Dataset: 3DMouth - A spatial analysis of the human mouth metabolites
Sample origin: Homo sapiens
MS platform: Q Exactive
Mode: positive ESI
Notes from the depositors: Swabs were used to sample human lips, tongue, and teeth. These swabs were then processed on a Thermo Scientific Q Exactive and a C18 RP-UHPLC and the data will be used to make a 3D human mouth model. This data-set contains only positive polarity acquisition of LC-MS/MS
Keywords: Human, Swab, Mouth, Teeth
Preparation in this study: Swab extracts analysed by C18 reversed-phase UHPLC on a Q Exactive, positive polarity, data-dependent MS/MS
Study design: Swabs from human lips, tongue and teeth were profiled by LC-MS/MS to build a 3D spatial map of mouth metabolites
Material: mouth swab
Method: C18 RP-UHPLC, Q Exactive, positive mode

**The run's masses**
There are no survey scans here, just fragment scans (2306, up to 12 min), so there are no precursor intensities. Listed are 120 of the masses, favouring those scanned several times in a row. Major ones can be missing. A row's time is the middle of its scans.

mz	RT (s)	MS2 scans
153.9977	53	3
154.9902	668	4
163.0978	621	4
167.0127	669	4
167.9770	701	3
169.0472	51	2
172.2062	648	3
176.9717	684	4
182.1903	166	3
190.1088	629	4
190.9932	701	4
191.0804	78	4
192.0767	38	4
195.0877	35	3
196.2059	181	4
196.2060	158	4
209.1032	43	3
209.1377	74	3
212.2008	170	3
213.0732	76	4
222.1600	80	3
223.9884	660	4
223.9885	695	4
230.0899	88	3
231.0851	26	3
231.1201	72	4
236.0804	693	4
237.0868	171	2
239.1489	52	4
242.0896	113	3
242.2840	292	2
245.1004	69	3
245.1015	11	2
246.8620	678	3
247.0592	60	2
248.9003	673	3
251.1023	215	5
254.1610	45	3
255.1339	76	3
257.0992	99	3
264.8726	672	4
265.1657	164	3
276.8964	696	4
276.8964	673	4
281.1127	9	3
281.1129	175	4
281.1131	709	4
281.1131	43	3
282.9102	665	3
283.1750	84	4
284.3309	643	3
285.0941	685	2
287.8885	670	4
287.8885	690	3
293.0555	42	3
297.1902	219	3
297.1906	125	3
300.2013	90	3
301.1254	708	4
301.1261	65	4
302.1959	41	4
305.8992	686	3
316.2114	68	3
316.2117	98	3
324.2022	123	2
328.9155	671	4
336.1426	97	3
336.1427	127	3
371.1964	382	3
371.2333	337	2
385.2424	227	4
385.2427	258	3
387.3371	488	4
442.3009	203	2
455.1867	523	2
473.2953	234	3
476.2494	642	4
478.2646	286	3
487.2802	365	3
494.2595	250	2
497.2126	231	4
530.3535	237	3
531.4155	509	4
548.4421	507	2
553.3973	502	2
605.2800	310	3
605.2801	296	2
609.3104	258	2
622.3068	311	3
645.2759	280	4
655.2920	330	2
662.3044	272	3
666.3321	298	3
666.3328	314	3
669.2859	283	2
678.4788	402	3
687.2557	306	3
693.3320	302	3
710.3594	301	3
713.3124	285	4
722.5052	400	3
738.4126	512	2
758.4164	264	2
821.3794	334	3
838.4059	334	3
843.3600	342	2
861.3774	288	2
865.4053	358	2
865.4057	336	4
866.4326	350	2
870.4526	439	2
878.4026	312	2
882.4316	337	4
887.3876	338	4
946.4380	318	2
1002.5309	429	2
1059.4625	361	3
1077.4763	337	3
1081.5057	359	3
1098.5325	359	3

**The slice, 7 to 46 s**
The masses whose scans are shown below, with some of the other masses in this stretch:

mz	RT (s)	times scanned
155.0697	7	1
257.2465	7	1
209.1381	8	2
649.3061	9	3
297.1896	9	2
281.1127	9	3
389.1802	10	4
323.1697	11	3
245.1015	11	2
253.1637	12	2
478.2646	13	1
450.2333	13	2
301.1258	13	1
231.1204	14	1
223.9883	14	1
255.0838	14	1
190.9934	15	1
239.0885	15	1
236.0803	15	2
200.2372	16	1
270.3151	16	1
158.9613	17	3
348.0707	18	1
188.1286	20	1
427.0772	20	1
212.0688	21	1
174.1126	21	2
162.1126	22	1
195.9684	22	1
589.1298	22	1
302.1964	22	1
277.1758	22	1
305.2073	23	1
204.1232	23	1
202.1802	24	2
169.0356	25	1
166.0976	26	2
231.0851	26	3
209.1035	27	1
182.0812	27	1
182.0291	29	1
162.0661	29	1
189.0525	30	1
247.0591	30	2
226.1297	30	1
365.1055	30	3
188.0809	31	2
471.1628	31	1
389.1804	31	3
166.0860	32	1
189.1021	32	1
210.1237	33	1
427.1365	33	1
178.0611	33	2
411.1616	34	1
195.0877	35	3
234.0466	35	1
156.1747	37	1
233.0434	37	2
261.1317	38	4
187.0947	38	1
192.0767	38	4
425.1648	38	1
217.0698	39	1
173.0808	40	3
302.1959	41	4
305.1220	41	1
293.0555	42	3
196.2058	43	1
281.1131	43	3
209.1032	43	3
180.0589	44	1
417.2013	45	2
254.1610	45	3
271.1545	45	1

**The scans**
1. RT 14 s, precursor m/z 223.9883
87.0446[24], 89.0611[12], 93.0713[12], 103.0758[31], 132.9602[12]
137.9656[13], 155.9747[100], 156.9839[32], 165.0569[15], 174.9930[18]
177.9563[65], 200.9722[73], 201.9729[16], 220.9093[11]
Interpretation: Reads as inorganic or metal-containing ion. Confidence 0.80.

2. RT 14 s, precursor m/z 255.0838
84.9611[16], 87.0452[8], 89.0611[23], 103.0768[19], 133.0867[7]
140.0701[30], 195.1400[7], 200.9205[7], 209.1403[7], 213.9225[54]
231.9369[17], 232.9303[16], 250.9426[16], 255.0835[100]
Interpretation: Best ion formula, uncertain: C10H16NaO6+. Another ion of the same compound would help confirm this.

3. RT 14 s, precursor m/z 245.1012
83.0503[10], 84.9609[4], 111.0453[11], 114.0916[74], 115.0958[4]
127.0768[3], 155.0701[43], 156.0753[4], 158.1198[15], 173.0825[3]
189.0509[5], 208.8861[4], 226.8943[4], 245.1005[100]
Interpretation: Best ion formula, uncertain: C10H14N4NaO2+. This scan alone may not settle the call. Confidence 0.79.
Annotated peaks:
83.0503 C5H7O+
111.0453 C6H7O2+
114.0916 C6H12NO+
173.0825 C9H9N4+
245.1005 precursor

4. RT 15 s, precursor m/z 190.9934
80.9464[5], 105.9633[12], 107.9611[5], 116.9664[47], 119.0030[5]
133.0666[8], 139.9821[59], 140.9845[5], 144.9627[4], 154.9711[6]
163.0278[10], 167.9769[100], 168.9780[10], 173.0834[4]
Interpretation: Reads as inorganic or metal-containing ion. Confidence 0.80.

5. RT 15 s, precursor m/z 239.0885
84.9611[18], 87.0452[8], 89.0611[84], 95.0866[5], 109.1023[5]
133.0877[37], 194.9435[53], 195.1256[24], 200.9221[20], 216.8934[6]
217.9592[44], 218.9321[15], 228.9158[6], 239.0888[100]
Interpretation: Best ion formula, uncertain: C10H16NaO5+. Another ion of the same compound would help confirm this. Much of the strong signal is not assigned to this ion.

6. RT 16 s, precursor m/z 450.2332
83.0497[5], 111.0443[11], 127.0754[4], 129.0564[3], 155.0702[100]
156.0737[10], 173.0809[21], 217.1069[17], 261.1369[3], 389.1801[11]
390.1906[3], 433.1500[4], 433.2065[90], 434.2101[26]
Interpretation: [M+NH4]+ of C20H32O10, probably 1,4,7,14,17,20-hexaoxacyclohexacosane-8,13,21,26-tetrone, O=C1CCCCC(=O)OCCOCCOC(=O)CCCCC(=O)OCCOCCO1. Confidence 0.74.
Structure candidates for C20H32O10 [M+NH4]+, most likely first:
1,4,7,14,17,20-hexaoxacyclohexacosane-8,13,21,26-tetrone, O=C1CCCCC(=O)OCCOCCOC(=O)CCCCC(=O)OCCOCCO1 (0.74)
not listed (0.26)
Annotated peaks:
83.0497 C5H7O+
111.0443 C6H7O2+
173.0809 C8H13O4+
217.1069 C10H17O5+
389.1801 C18H29O9+ loss of C2H7NO
433.2065 C20H33O10+ loss of NH3

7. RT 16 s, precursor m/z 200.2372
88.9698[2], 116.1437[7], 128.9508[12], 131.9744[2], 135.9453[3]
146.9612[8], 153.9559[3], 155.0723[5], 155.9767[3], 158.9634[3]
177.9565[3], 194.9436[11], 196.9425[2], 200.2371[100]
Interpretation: Best ion formula, uncertain: C13H30N+. This scan alone may not settle the call.

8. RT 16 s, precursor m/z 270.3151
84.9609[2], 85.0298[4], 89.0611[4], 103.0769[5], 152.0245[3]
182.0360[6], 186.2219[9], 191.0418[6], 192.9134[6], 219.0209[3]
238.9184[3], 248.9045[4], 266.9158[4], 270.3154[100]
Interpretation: Best ion formula, uncertain: C18H40N+.

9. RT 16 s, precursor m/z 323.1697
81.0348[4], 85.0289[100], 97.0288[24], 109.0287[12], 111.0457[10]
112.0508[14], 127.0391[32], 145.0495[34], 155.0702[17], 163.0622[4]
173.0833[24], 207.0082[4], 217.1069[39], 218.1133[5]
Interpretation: C14H27O8+; most likely C14H26O8 as [M+H]+. No structure assigned. Confidence 0.74.
Annotated peaks:
85.0289 C4H5O2+
97.0288 C5H5O2+
109.0287 C6H5O2+
127.0391 C6H7O3+
145.0495 C6H9O4+
217.1069 C10H17O5+

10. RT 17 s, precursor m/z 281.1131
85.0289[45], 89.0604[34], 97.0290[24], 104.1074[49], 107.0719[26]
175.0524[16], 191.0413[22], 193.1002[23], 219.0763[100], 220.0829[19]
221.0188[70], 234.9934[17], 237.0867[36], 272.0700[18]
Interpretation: Best ion formula, uncertain: C13H17N2O5+.

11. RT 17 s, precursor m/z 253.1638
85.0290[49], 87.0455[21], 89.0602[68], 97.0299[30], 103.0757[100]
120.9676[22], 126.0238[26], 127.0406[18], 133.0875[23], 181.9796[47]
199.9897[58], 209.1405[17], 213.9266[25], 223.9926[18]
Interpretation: The ion is C11H25O6+. This scan alone may not settle the call. Much of the strong signal is not assigned to this ion.

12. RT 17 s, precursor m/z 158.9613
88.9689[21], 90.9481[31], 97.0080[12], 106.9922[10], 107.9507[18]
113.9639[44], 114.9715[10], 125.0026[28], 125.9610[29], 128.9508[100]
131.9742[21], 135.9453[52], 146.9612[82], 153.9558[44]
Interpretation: Reads as salt cluster ion. Confidence 0.80.

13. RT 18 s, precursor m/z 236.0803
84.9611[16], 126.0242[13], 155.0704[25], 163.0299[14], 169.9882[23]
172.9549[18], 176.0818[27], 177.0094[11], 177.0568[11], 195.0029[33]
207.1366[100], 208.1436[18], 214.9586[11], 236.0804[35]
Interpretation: Unknown.

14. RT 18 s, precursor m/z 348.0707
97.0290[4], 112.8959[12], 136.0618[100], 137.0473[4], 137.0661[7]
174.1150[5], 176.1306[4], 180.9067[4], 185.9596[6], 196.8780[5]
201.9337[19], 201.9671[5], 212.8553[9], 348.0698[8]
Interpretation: [M+H]+ of C10H14N5O7P; best candidate, uncertain: adenosine 5'-monophosphate, Nc1ncnc2c1ncn2C1OC(COP(=O)(O)O)C(O)C1O. Confidence 0.51.
Structure candidates for C10H14N5O7P [M+H]+, most likely first:
adenosine 5'-monophosphate, Nc1ncnc2c1ncn2C1OC(COP(=O)(O)O)C(O)C1O (0.51)
2'-Adenylic acid, Nc1ncnc2c1ncn2C1OC(CO)C(O)C1OP(=O)(O)O (0.06)
7-(5-O-phosphono-ribofuranosyl)-7H-purin-2-amine, N=c1nc2ncn(C3OC(COP(=O)(O)O)C(O)C3O)c2c[nH]1 (0.04)
not listed (0.39)

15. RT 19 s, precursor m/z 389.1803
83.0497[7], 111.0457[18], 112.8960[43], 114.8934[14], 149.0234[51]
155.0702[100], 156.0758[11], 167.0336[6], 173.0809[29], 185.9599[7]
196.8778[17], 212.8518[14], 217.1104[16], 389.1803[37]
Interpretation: Tentatively 1,4,7,14,17-pentaoxacyclotricosane-8,13,18,23-tetrone, O=C1CCCCC(=O)OCCOC(=O)CCCCC(=O)OCCOCCO1 or a related isomer (C18H28O9, [M+H]+). Confidence 0.51.
Structure candidates, most likely first:
1,4,7,14,17-pentaoxacyclotricosane-8,13,18,23-tetrone, O=C1CCCCC(=O)OCCOC(=O)CCCCC(=O)OCCOCCO1 as [M+H]+ (0.27)
O=C(O)CCCCC(=O)OCCOCCOCCOC(=O)CCCCC(=O)O as [M+H-H2O]+ (0.05)
not listed (0.68)
Annotated peaks:
83.0497 C5H7O+
149.0234 C8H5O3+
167.0336 C8H7O4+
173.0809 C8H13O4+
389.1803 precursor

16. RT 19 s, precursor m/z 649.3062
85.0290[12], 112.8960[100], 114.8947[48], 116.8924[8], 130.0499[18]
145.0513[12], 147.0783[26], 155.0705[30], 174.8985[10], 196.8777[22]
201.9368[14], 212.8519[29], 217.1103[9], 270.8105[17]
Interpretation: Low-mass fragments fit 130.0499 C5H8NO3+, 85.0290 C4H5O2+.

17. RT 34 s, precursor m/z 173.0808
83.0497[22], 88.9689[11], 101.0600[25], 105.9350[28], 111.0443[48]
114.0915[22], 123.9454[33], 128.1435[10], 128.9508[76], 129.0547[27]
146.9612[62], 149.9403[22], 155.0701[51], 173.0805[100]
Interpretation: The ion is C8H13O4+. This scan alone may not settle the call. Much of the strong signal is not assigned to this ion.

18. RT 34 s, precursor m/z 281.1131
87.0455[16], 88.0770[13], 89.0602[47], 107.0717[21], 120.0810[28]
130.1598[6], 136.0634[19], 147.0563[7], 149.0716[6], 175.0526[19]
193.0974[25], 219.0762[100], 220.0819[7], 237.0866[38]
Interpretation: Best ion formula, uncertain: C13H17N2O5+. Confidence 0.75. Class: Benzene and substituted derivatives.
Structure candidates for C13H18N2O6 [M+H-H2O]+, most likely first:
Cc1ccc(NC(=O)OCCO)cc1NC(=O)OCCO (0.26)
not listed (0.74)
Annotated peaks:
88.0770 C4H10NO+
89.0602 C4H9O2+
107.0717 C4H11O3+
120.0810 C8H10N+
136.0634 C7H8N2O+•
147.0563 C8H7N2O+
149.0716 C8H9N2O+
193.0974 C10H13N2O2+ loss of C3H4O3
219.0762 C11H11N2O3+ loss of C2H6O2
237.0866 C11H13N2O4+ loss of C2H4O

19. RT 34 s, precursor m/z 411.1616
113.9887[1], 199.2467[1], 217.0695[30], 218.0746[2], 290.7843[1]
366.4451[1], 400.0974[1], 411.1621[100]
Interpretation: [M+Na]+ of C18H28O9; best candidate, uncertain: 1,4,7,14,17-pentaoxacyclotricosane-8,13,18,23-tetrone, O=C1CCCCC(=O)OCCOC(=O)CCCCC(=O)OCCOCCO1. Another ion of the same compound would help confirm this. Confidence 0.59.

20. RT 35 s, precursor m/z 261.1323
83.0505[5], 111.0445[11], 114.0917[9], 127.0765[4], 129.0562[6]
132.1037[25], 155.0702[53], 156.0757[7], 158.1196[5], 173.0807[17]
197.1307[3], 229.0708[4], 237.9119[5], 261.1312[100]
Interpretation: Reads as magnesium adduct ion (MgC12H19N3O2+). Confidence 0.65.

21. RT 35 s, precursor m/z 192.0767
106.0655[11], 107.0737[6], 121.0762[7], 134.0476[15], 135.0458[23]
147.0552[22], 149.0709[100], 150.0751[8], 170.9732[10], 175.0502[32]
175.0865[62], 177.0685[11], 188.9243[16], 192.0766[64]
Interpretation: C9H10N3O2+; most likely C9H9N3O2 as [M+H]+. No structure assigned. Confidence 0.90.
Annotated peaks:
106.0655 C7H8N+ loss of C2H2N2O2
121.0762 C7H9N2+ loss of C2HNO2
134.0476 C7H6N2O+•
147.0552 C8H7N2O+ loss of CH3NO
149.0709 C8H9N2O+ loss of HNCO
175.0502 C9H7N2O2+ loss of NH3
192.0766 precursor

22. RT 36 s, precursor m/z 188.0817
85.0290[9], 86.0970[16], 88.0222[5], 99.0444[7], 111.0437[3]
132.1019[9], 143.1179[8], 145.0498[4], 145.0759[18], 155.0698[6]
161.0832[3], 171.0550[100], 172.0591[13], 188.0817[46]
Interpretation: C10H10N3O+; most likely C10H9N3O as [M+H]+. No structure assigned. Confidence 0.77.
Annotated peaks:
145.0759 C9H9N2+ loss of HNCO
171.0550 C10H7N2O+ loss of NH3
188.0817 precursor

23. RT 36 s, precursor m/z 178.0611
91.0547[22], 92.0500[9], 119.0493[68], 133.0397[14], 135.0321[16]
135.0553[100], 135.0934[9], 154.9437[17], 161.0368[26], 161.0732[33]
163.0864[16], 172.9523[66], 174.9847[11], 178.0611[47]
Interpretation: The ion is C8H8N3O2+.

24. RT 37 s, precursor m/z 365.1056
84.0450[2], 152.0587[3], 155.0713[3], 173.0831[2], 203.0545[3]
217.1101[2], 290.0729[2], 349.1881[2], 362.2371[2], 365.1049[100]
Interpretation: Best ion formula, uncertain: C12H22NaO11+. This scan alone may not settle the call.

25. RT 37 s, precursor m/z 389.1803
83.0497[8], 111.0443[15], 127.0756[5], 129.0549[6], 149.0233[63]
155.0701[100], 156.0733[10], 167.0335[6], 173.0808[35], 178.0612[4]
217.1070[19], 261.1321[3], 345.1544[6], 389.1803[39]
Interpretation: [M+H]+ of C18H28O9; best candidate, uncertain: 1,4,7,14,17-pentaoxacyclotricosane-8,13,18,23-tetrone, O=C1CCCCC(=O)OCCOC(=O)CCCCC(=O)OCCOCCO1. Confidence 0.65.
Structure candidates for C18H28O9 [M+H]+, most likely first:
1,4,7,14,17-pentaoxacyclotricosane-8,13,18,23-tetrone, O=C1CCCCC(=O)OCCOC(=O)CCCCC(=O)OCCOCCO1 (0.65)
not listed (0.35)
Annotated peaks:
83.0497 C5H7O+
111.0443 C6H7O2+
127.0756 C7H11O2+
129.0549 C6H9O3+
149.0233 C8H5O3+
167.0335 C8H7O4+
173.0808 C8H13O4+
217.1070 C10H17O5+
345.1544 C16H25O8+ loss of C2H4O
389.1803 precursor

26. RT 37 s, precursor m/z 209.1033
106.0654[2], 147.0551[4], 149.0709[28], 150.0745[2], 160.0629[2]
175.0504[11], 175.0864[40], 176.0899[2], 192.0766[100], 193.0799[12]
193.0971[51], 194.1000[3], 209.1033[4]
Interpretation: Appears at about the same time as scan 21, and the two masses fit one molecule, C9H9N3O2, as [M+H]+ there and [M+NH4]+ here. So this ion is probably C9H13N4O2+.
Structure candidates for C9H12N4O2 [M+H]+, most likely first:
[3-(carbamoylamino)-4-methylphenyl]urea, Cc1ccc(NC(N)=O)cc1NC(N)=O (0.41)
[3-(carbamoylamino)-2-methylphenyl]urea, Cc1c(NC(N)=O)cccc1NC(N)=O (0.03)
not listed (0.56)
Annotated peaks:
147.0551 C8H7N2O+ loss of CH6N2O
149.0709 C8H9N2O+ loss of CH4N2O
192.0766 C9H10N3O2+ loss of NH3
209.1033 precursor

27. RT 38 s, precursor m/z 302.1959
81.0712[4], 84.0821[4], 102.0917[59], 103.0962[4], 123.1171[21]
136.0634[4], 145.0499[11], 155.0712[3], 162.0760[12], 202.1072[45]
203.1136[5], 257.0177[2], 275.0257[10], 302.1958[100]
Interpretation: [M+H]+ of C15H27NO5; best candidate, uncertain: CC1(C)CC(O)CC(C)(C)N1CCOC(=O)CCC(=O)O. Confidence 0.52.
Structure candidates for C15H27NO5 [M+H]+, most likely first:
CC1(C)CC(O)CC(C)(C)N1CCOC(=O)CCC(=O)O (0.52)
not listed (0.48)
Annotated peaks:
81.0712 C6H9+
84.0821 C5H10N+
102.0917 C5H12NO+
123.1171 C9H15+
145.0499 C6H9O4+
162.0760 C6H12NO4+
202.1072 C9H16NO4+
302.1958 precursor

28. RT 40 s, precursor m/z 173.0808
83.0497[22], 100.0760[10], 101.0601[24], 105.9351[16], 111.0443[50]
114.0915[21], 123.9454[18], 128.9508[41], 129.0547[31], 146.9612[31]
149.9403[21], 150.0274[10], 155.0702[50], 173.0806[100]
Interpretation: Best ion formula, uncertain: C8H13O4+. May be an in-source fragment.

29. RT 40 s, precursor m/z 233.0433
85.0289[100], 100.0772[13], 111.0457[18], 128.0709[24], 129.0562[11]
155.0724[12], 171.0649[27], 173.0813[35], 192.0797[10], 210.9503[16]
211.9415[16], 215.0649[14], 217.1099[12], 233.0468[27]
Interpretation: The ion is C8H10KN4O2+. Another ion of the same compound would help confirm this.

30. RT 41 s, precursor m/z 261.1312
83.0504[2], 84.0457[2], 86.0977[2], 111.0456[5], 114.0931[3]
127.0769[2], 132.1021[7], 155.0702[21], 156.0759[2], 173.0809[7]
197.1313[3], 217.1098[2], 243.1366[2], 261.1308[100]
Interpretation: Low-mass fragments fit 83.0504 C5H7O+.

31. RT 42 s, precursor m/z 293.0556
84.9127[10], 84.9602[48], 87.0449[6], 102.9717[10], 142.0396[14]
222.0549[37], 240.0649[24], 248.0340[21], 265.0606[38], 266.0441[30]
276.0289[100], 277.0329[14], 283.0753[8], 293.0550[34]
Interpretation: Reads as iron adduct ion (FeC10H18N2O3Na+). Confidence 0.80.

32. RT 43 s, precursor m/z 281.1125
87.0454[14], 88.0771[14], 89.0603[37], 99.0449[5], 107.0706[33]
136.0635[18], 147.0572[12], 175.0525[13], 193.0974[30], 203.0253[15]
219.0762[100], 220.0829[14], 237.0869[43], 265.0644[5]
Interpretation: Best ion formula, uncertain: C13H17N2O5+. This scan alone may not settle the call. Confidence 0.72.
Structure candidates for C13H18N2O6 [M+H-H2O]+, most likely first:
Cc1ccc(NC(=O)OCCO)cc1NC(=O)OCCO (0.16)
not listed (0.84)
Annotated peaks:
87.0454 C4H7O2+
88.0771 C4H10NO+
89.0603 C4H9O2+
99.0449 C5H7O2+
107.0706 C4H11O3+
136.0635 C7H8N2O+•
193.0974 C10H13N2O2+ loss of C3H4O3
219.0762 C11H11N2O3+ loss of C2H6O2
237.0869 C11H13N2O4+ loss of C2H4O

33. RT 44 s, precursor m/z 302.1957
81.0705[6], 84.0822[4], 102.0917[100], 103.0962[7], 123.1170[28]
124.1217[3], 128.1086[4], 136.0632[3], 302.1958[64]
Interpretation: [M+H]+ of C15H27NO5; best candidate, uncertain: CC1(C)CC(OC(=O)CCC(=O)O)CC(C)(C)N1CCO. Confidence 0.66.
Structure candidates for C15H27NO5 [M+H]+, most likely first:
CC1(C)CC(OC(=O)CCC(=O)O)CC(C)(C)N1CCO (0.66)
CC1(C)CC(O)CC(C)(C)N1CCOC(=O)CCC(=O)O (0.05)
CCON1C(C)(C)CC(OC(=O)CCC(=O)O)CC1(C)C (0.04)
CC(O)N1C(C)(C)CC(OC(=O)CCC(=O)O)CC1(C)C (0.03)
not listed (0.22)
Annotated peaks:
81.0705 C6H9+
102.0917 C5H12NO+
123.1170 C9H15+
302.1958 precursor

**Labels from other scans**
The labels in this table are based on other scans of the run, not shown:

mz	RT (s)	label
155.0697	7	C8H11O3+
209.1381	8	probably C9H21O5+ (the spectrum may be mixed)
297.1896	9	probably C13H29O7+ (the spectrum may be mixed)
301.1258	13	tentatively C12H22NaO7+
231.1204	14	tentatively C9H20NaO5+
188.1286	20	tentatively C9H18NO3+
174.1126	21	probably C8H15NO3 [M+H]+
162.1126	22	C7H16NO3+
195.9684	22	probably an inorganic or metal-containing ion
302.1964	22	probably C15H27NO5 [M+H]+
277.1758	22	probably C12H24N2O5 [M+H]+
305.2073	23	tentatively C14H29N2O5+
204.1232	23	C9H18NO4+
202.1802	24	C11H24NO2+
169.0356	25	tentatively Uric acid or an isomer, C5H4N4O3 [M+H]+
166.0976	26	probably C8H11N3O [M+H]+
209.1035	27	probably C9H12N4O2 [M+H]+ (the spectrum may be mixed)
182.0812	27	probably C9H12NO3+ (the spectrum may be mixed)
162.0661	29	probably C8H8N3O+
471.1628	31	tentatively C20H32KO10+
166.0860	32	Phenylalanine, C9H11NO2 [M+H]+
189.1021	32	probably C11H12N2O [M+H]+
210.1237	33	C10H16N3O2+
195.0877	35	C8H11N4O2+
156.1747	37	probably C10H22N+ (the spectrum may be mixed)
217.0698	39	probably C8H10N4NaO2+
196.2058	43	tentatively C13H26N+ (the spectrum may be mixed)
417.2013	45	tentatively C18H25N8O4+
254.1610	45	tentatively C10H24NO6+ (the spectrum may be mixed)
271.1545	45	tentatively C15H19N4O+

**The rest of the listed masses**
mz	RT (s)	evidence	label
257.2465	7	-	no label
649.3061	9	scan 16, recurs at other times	no label (perhaps background, or a peak's tail)
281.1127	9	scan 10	tentatively C13H17N2O5+
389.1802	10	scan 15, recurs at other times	tentatively 1,4,7,14,17-pentaoxacyclotricosane-8,13,18,23-tetrone or an isomer, C18H28O9 [M+H]+, usually a lab contaminant (perhaps background, or a peak's tail)
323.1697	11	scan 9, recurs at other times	probably C14H26O8 [M+H]+ (perhaps background, or a peak's tail)
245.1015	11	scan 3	tentatively C10H14N4NaO2+
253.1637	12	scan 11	probably C11H25O6+ (the spectrum may be mixed)
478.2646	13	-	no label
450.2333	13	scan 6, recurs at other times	likely 1,4,7,14,17,20-hexaoxacyclohexacosane-8,13,21,26-tetrone, C20H32O10 [M+NH4]+, usually a lab contaminant (perhaps background, or a peak's tail)
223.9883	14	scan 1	probably an inorganic or metal-containing ion
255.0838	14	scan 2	tentatively C10H16NaO6+
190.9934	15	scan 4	probably an inorganic or metal-containing ion
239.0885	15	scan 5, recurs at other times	tentatively C10H16NaO5+ (the spectrum may be mixed) (perhaps background, or a peak's tail)
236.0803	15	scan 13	no label
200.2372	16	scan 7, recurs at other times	tentatively C13H30N+ (perhaps background, or a peak's tail)
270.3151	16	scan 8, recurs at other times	tentatively C18H40N+ (perhaps background, or a peak's tail)
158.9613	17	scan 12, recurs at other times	probably a salt cluster ion (perhaps background, or a peak's tail)
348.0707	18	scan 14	tentatively adenosine 5'-monophosphate, C10H14N5O7P [M+H]+
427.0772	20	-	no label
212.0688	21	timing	probably [M+K]+ of the molecule that gives 174.1126 (C8H15NO3)
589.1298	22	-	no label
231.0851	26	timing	probably [M+Na]+ of the molecule that gives 209.1035 (C9H12N4O2)
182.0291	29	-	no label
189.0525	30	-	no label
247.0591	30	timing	probably [M+K]+ of the molecule that gives 209.1035 (C9H12N4O2)
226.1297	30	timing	probably [M+NH4]+ of the molecule that gives 209.1035 (C9H12N4O2)
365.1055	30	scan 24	tentatively C12H22NaO11+
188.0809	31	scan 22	probably C10H9N3O [M+H]+
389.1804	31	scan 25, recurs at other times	tentatively 1,4,7,14,17-pentaoxacyclotricosane-8,13,18,23-tetrone, C18H28O9 [M+H]+, usually a lab contaminant (perhaps background, or a peak's tail)
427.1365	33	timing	probably [M+K]+ of the molecule that gives 411.1616 (C18H28O9), usually a lab contaminant
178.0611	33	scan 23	probably C8H8N3O2+
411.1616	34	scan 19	tentatively 1,4,7,14,17-pentaoxacyclotricosane-8,13,18,23-tetrone, C18H28O9 [M+Na]+, usually a lab contaminant
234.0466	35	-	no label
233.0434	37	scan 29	probably C8H10KN4O2+
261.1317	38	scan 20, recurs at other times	probably a magnesium adduct ion (perhaps background, or a peak's tail)
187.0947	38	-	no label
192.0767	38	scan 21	probably C9H9N3O2 [M+H]+
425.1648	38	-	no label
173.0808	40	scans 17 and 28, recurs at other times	probably C8H13O4+ (the spectrum may be mixed) (perhaps background, or a peak's tail)
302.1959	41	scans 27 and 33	tentatively CC1(C)CC(O)CC(C)(C)N1CCOC(=O)CCC(=O)O, C15H27NO5 [M+H]+, usually a lab contaminant
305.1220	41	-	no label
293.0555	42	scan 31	probably an iron adduct ion
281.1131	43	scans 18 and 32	tentatively C13H17N2O5+
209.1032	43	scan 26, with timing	probably [M+NH4]+ of the molecule that gives 192.0767 (C9H9N3O2)
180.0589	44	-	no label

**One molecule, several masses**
- At 21 s, 2 masses probably come from one molecule, C8H15NO3: 174.1126 [M+H]+ and 212.0688 [M+K]+.
- At 27 s, 4 masses probably come from one molecule, C9H12N4O2: 209.1035 [M+H]+, 231.0851 [M+Na]+, 226.1297 [M+NH4]+ and 247.0591 [M+K]+.
- At 34 s, 2 masses probably come from one molecule, tentatively 1,4,7,14,17-pentaoxacyclotricosane-8,13,18,23-tetrone (C18H28O9), usually a lab contaminant: 411.1616 [M+Na]+ and 427.1365 [M+K]+.
- At 38 s, 2 masses probably come from one molecule, C9H9N3O2: 192.0767 [M+H]+ and 209.1032 [M+NH4]+.